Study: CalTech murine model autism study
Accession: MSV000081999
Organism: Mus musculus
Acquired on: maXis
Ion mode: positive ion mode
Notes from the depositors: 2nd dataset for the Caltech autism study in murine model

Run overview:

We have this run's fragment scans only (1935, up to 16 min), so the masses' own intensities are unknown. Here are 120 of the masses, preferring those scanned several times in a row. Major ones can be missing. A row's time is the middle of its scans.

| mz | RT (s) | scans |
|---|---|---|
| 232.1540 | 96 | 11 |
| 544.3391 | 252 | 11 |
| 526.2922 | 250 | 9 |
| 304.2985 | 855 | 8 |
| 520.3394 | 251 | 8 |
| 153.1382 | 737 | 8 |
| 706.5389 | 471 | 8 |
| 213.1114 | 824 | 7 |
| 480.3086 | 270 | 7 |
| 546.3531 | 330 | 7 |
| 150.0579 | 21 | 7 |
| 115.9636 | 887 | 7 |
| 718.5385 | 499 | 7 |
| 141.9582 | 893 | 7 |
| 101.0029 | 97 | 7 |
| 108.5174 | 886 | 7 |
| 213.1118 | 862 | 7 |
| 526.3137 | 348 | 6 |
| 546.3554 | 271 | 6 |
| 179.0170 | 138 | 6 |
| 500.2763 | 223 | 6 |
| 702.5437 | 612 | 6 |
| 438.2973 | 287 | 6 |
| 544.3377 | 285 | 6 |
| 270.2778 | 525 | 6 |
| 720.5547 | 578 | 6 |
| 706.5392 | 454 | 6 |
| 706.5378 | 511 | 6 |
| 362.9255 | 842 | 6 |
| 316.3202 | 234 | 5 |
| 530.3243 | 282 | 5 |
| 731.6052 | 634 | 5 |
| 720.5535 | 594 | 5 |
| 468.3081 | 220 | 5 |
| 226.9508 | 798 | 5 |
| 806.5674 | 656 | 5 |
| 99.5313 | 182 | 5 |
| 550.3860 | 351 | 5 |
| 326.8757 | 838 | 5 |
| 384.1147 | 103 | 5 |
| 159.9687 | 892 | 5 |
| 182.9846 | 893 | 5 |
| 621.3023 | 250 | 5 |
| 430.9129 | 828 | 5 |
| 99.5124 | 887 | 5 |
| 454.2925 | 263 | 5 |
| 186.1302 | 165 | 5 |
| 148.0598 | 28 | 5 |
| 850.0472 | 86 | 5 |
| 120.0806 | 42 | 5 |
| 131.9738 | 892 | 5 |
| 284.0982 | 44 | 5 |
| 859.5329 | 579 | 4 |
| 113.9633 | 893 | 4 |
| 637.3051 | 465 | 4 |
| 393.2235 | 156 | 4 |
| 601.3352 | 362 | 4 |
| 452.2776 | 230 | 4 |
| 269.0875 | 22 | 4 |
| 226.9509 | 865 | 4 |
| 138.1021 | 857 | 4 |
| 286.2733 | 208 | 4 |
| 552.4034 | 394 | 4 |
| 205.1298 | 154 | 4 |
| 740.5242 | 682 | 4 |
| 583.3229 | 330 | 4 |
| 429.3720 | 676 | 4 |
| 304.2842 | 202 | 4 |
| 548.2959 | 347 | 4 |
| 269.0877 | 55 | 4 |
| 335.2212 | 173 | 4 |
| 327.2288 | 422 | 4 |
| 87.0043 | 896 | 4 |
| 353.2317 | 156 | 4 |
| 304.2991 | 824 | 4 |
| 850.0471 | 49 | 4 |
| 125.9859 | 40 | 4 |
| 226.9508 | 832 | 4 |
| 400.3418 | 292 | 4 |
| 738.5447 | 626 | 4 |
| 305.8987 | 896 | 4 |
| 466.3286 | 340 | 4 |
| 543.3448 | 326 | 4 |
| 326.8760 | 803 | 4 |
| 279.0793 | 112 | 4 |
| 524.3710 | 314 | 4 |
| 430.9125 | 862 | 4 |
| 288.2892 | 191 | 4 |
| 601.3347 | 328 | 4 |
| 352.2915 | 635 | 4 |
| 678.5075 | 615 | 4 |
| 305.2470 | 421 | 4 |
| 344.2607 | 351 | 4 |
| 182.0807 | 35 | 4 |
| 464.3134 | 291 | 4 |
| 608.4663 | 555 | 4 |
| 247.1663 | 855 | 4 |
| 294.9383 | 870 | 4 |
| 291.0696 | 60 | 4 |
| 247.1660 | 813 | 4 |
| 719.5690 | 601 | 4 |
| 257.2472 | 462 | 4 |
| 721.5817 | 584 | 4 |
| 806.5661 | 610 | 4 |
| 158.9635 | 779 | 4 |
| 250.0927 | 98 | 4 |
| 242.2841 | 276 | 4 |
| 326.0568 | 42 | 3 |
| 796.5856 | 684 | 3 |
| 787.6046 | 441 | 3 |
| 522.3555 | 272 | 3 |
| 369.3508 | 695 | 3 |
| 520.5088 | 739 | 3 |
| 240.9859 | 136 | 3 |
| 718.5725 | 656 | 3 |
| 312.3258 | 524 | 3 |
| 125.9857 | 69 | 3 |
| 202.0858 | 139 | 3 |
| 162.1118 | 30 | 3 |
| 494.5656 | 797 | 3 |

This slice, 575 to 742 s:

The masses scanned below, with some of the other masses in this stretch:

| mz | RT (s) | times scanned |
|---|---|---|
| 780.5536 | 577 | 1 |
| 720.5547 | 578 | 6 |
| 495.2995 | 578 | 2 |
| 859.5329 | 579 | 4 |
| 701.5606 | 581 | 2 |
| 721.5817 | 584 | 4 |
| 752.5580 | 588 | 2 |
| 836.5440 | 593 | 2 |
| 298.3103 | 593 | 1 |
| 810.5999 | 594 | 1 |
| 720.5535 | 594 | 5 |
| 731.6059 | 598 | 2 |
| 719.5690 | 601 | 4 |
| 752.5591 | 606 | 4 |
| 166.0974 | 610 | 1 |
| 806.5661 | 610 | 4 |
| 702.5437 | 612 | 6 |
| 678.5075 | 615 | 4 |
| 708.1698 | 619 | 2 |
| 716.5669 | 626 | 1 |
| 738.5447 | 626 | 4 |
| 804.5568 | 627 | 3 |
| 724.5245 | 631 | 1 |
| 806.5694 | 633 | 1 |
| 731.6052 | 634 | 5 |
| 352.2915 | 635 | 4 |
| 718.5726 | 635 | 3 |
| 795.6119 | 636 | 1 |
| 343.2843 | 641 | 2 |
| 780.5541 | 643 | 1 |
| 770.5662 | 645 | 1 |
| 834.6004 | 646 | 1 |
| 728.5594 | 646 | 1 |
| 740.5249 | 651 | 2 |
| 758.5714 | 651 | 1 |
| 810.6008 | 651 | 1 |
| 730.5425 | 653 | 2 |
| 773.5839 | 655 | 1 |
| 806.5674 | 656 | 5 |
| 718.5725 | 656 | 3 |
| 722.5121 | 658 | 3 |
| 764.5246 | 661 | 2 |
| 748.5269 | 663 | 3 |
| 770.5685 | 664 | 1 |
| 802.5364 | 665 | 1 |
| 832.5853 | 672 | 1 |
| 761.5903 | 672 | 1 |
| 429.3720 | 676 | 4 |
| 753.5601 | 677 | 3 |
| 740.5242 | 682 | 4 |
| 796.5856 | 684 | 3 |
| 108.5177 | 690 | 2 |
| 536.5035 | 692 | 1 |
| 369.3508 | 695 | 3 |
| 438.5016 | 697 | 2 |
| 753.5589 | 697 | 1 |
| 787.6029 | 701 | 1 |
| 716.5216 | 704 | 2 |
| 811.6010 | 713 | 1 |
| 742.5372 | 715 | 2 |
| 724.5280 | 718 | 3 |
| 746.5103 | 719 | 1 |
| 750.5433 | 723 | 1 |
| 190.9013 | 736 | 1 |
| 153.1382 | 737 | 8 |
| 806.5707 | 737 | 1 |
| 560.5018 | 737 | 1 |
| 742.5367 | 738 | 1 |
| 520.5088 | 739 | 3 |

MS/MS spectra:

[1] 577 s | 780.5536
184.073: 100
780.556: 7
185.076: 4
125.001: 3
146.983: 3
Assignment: Likely formula C44H78NO8P ([M+H]+, ion C44H79NO8P+). (p = 0.99) Class: Glycerophospholipids.

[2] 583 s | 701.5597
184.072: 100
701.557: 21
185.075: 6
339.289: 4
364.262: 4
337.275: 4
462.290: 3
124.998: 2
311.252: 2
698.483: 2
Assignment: Fragments are those of a sphingomyelin. Mass fits SM 34:2;O2, C39H77N2O6P, as [M+H]+.

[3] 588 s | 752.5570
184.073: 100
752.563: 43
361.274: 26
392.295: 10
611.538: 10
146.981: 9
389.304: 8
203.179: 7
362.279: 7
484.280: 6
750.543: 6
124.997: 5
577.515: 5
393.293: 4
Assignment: Ion formula C43H79NO7P+; adduct and structure open. (p = 0.98) Class: Glycerophospholipids.

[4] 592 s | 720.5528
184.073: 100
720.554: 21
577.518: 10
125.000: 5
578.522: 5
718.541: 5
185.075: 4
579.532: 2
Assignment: Fragments are those of a phosphatidylcholine. Mass fits PC 31:0, C39H78NO8P, as [M+H]+.

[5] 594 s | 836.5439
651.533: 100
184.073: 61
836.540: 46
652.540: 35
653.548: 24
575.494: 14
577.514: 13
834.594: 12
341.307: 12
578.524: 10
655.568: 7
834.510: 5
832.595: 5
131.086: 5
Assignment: PS 40:6, C46H78NO10P, [M+H]+; phosphatidylserine by its class-specific fragments.

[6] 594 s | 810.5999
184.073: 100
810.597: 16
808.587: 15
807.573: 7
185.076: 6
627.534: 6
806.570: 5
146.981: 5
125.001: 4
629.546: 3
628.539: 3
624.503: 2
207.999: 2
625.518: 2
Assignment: Likely formula C46H84NO8P ([M+H]+, ion C46H85NO8P+). (p = 0.96) Class: Glycerophospholipids.

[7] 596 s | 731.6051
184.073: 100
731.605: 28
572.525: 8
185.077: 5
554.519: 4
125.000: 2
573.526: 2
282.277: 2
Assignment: SM 36:1;O2, C41H83N2O6P, [M+H]+; sphingomyelin by its class-specific fragments.

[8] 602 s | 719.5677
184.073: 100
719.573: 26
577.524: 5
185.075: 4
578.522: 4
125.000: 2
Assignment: Likely formula C39H79N2O7P ([M+H]+, ion C39H80N2O7P+). (p = 0.91)

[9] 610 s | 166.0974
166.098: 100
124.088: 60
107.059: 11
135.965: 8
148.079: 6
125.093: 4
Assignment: Tentative composition C8H12N3O+. A better scan would help confirm this. (p = 0.75)

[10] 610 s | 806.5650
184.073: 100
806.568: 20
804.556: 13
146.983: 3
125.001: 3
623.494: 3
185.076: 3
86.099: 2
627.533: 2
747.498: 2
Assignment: Likely formula C46H80NO8P ([M+H]+, ion C46H81NO8P+). (p = 0.92) Class: Glycerophospholipids.

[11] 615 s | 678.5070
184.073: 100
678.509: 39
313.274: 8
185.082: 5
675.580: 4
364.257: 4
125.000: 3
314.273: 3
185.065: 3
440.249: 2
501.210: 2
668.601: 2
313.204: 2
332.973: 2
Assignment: Lipid: PC 28:0 (C36H72NO8P, [M+H]+).

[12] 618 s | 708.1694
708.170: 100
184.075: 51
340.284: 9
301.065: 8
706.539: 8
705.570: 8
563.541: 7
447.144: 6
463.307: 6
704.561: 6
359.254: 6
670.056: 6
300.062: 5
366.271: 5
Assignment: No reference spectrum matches. No confident formula.

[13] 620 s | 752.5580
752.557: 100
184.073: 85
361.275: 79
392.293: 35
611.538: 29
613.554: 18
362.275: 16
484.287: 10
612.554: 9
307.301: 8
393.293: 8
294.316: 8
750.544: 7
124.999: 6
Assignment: Ion formula C43H79NO7P+; adduct and structure open. (p = 1.00) Class: Glycerophospholipids.

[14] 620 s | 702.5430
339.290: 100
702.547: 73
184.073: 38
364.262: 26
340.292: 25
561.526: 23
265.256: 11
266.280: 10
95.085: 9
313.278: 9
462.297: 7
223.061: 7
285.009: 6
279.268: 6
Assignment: Peaks explained: 561.526 C37H69O3+, 339.290 C21H39O3+, 184.073 C5H15NO4P+, 95.085 C7H11+. Ion formula C39H77NO7P+; adduct and structure open. (p = 1.00) Class: Glycerophospholipids.

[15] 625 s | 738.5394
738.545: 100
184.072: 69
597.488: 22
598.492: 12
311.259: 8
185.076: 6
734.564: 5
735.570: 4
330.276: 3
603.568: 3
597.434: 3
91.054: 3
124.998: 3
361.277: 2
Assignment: Lipid: PC O-34:5 (C42H76NO7P, [M+H]+).

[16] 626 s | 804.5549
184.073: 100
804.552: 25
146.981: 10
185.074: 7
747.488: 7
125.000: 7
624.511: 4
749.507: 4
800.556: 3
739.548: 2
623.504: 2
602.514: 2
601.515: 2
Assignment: Lipid PC 38:7 (C46H78NO8P, [M+H]+); chains and positions are not fixed. (p = 0.95)

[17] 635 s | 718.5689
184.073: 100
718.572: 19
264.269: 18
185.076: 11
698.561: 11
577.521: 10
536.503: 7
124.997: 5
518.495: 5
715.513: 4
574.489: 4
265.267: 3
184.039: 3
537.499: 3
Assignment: Peaks explained: 264.269 C18H34N+, 184.073 C5H15NO4P+. Likely formula C40H80NO7P ([M+H]+, ion C40H81NO7P+). (p = 0.92) Class: Glycerophospholipids.

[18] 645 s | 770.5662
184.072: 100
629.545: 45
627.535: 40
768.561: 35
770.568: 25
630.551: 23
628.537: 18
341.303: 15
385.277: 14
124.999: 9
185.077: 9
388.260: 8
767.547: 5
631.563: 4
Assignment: Ion formula C43H81NO8P+; adduct and structure open. (p = 1.00) Class: Glycerophospholipids.

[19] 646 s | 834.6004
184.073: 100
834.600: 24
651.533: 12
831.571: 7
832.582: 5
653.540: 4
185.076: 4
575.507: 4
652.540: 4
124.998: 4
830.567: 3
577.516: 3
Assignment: [M+H]+ of PC 40:6, C48H84NO8P (rule-based lipid annotation).

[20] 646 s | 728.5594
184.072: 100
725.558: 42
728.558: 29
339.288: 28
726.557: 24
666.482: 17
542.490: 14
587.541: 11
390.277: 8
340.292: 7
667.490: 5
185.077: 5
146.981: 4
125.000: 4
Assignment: Ion formula C41H79NO7P+; adduct and structure open. (p = 0.95) Class: Glycerophospholipids.

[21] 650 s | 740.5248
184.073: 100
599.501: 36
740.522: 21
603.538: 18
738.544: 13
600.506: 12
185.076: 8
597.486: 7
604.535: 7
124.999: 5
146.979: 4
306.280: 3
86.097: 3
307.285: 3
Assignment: Assigned product ions: 603.538 C39H71O4+, 599.501 C39H67O4+, 184.073 C5H15NO4P+. Ion formula C41H75NO8P+; adduct and structure open. (p = 0.95) Class: Glycerophospholipids.

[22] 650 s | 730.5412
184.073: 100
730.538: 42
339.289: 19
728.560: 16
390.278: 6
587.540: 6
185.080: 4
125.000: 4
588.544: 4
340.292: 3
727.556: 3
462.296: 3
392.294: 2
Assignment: Fragment formulas: 587.540 C39H71O3+, 339.289 C21H39O3+, 185.080 C9H13O4+, 184.073 C5H15NO4P+, 125.000 C2H6O4P+. PC 32:2, C40H76NO8P, [M+H]+; phosphatidylcholine by its class-specific fragments.

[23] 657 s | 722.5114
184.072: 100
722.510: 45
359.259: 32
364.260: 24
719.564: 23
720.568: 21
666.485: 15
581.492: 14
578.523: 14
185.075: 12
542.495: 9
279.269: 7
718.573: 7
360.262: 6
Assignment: Ion formula C41H73NO7P+; adduct and structure open. (p = 0.97) Class: Glycerophospholipids.

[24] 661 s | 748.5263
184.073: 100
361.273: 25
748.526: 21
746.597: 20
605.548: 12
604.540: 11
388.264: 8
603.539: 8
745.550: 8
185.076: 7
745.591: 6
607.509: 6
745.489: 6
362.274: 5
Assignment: Tentative composition C43H75NO7P+. (p = 0.86) Class: Glycerophospholipids.

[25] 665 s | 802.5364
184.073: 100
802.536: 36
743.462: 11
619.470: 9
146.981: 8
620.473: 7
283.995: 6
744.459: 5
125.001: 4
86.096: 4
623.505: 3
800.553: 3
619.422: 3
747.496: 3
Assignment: Assigned product ions: 744.459 C40H68NNaO8P+, 743.462 C41H69NaO8P+, 620.473 C35H68NNaO4P+, 146.981 C2H5NaO4P+. Ion formula C44H78NNaO8P+; adduct and structure open. (p = 0.94) Class: Glycerophospholipids.

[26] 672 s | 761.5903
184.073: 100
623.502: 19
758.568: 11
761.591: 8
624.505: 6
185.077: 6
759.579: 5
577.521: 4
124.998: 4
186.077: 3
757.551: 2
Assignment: Tentatively the lipid PC 34:1 (C42H82NO8P, [M+H]+). The selected precursor is its M+1 isotope peak. (p = 0.55)

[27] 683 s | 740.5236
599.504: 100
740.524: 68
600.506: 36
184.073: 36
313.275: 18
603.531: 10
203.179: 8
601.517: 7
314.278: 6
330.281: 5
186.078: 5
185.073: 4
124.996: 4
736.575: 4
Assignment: Fragment formulas: 599.504 C39H67O4+, 184.073 C5H15NO4P+. Ion formula C41H75NO8P+; adduct and structure open. (p = 1.00) Class: Glycerophospholipids.

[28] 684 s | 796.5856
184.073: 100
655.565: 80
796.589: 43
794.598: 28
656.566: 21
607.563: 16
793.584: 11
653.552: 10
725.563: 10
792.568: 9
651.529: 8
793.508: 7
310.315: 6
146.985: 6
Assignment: Ion formula C45H83NO8P+; adduct and structure open. (p = 0.98) Class: Glycerophospholipids.

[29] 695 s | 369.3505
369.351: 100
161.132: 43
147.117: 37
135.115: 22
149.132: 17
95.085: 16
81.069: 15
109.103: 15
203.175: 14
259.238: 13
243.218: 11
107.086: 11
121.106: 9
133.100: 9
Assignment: Ion formula C27H45+; adduct and structure open. (p = 0.99).
Structure candidates, most likely first:
- Cholesterol, CC(C)CCCC(C)C1CCC2C3CC=C4CC(O)CCC4(C)C3CCC12C as [M+H-H2O]+: 0.07
- Cholesta-3,5-diene, CC(C)CCCC(C)C1CCC2C3CC=C4C=CCCC4(C)C3CCC12C as [M+H]+: 0.06
- CC(C)CCCC(C)C1CCC2C3CC(O)C4=CCCCC4(C)C3CCC12C as [M+H-H2O]+: 0.04
- Allocholesterol, CC(C)CCCC(C)C1CCC2C3CCC4=CC(O)CCC4(C)C3CCC12C as [M+H-H2O]+: 0.04
- none of these: 0.79

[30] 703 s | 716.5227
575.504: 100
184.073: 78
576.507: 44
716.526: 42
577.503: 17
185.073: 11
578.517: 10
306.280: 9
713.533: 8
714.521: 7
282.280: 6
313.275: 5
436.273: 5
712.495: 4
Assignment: Assigned ions: 578.517 C36H68NO4+, 575.504 C37H67O4+, 313.275 C19H37O3+, 306.280 C20H36NO+, 282.280 C18H36NO+, 184.073 C5H15NO4P+. Ion formula C39H75NO8P+; adduct and structure open. (p = 1.00) Class: Glycerophospholipids.

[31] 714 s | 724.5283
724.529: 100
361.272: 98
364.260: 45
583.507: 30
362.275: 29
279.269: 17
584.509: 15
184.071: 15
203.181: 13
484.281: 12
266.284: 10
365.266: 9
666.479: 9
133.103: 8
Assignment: Ion formula C41H75NO7P+; adduct and structure open. (p = 0.99) Class: Glycerophospholipids.

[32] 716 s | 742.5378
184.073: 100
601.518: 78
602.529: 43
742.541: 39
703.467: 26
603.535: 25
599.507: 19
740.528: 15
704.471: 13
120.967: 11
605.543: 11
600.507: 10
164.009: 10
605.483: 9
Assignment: Fragment formulas: 603.535 C39H71O4+, 602.529 C35H73NO4P+, 601.518 C39H69O4+, 599.507 C39H67O4+, 184.073 C5H15NO4P+, 120.967 C2H2O4P+. Ion formula C41H77NO8P+; adduct and structure open. (p = 0.99) Class: Glycerophospholipids.

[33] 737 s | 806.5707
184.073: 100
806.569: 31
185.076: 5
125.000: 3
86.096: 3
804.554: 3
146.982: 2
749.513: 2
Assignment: Likely formula C46H80NO8P ([M+H]+, ion C46H81NO8P+). (p = 0.92) Class: Glycerophospholipids.

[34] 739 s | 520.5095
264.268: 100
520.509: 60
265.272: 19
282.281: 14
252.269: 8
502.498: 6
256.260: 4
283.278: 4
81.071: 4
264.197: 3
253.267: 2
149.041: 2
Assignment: Fragments are those of a ceramide. Mass fits Cer 18:1;O2/16:0, C34H67NO3, as [M+H-H2O]+.

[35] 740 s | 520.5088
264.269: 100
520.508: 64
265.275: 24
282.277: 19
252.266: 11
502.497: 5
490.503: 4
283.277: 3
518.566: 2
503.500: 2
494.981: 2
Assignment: Peaks explained: 502.497 C34H64NO+, 282.277 C18H36NO+, 264.269 C18H34N+. [M+H-H2O]+ of Cer 18:1;O2/16:0, C34H67NO3 (rule-based lipid annotation). Double-bond positions are not determined.

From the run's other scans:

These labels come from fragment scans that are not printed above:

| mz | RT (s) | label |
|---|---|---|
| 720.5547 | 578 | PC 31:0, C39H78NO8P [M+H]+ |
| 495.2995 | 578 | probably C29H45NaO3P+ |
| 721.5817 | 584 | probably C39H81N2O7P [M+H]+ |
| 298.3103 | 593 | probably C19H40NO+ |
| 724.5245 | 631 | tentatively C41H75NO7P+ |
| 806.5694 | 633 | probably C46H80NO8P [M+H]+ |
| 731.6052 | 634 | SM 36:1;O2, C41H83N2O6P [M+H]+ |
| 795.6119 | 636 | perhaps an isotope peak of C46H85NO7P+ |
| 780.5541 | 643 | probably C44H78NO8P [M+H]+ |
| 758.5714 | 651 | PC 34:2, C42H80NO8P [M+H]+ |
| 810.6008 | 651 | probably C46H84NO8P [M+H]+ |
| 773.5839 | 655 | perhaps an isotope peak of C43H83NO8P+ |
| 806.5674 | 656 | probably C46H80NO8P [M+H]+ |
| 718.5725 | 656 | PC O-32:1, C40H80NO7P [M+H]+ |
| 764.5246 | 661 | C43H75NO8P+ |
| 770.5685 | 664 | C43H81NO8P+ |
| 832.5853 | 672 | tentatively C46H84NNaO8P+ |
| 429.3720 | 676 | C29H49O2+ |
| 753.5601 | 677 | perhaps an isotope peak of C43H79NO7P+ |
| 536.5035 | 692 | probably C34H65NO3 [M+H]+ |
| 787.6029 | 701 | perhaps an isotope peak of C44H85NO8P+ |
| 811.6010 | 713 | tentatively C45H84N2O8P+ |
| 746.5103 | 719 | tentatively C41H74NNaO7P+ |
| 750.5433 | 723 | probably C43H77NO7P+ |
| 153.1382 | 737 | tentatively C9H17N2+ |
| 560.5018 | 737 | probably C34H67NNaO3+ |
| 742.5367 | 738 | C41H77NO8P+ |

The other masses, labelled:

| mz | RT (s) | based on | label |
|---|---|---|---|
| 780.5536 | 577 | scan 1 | probably C44H78NO8P [M+H]+ |
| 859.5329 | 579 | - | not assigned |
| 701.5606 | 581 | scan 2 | SM 34:2;O2, C39H77N2O6P [M+H]+ |
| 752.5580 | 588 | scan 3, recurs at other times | C43H79NO7P+ (perhaps background, or a peak's tail) |
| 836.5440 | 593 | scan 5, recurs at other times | PS 40:6, C46H78NO10P [M+H]+ (perhaps background, or a peak's tail) |
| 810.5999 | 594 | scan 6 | probably C46H84NO8P [M+H]+ |
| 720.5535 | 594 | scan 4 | PC 31:0, C39H78NO8P [M+H]+ |
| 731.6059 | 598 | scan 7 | SM 36:1;O2, C41H83N2O6P [M+H]+ |
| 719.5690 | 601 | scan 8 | probably C39H79N2O7P [M+H]+ |
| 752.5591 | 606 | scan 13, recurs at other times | C43H79NO7P+ (perhaps background, or a peak's tail) |
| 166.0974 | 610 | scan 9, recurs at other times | tentatively C8H12N3O+ (perhaps background, or a peak's tail) |
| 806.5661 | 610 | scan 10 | probably C46H80NO8P [M+H]+ |
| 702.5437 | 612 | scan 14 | C39H77NO7P+ |
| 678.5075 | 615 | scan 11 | PC 28:0, C36H72NO8P [M+H]+ |
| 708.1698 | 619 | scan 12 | not assigned |
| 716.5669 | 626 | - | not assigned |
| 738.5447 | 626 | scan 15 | PC O-34:5, C42H76NO7P [M+H]+ |
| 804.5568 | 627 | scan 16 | PC 38:7, C46H78NO8P [M+H]+ |
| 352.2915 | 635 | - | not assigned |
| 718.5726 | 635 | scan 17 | probably C40H80NO7P [M+H]+ |
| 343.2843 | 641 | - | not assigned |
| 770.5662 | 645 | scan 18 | C43H81NO8P+ |
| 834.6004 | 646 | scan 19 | PC 40:6, C48H84NO8P [M+H]+ |
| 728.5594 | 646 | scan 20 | C41H79NO7P+ |
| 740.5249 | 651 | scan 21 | C41H75NO8P+ |
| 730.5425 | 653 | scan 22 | PC 32:2, C40H76NO8P [M+H]+ |
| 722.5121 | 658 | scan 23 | C41H73NO7P+ |
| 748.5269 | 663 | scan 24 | tentatively C43H75NO7P+ |
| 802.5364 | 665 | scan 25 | C44H78NNaO8P+ |
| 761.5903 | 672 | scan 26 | perhaps an isotope peak of C42H83NO8P+ |
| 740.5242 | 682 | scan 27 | C41H75NO8P+ |
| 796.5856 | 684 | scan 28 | C45H83NO8P+ |
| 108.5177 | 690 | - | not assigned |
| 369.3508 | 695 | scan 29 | C27H45+ |
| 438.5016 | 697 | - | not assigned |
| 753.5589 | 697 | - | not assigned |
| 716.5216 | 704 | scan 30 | C39H75NO8P+ |
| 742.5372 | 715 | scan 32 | C41H77NO8P+ |
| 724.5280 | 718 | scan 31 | C41H75NO7P+ |
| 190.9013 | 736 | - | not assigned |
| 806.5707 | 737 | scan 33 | probably C46H80NO8P [M+H]+ |
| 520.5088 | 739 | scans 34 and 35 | Cer 18:1;O2/16:0, C34H67NO3 [M+H-H2O]+ |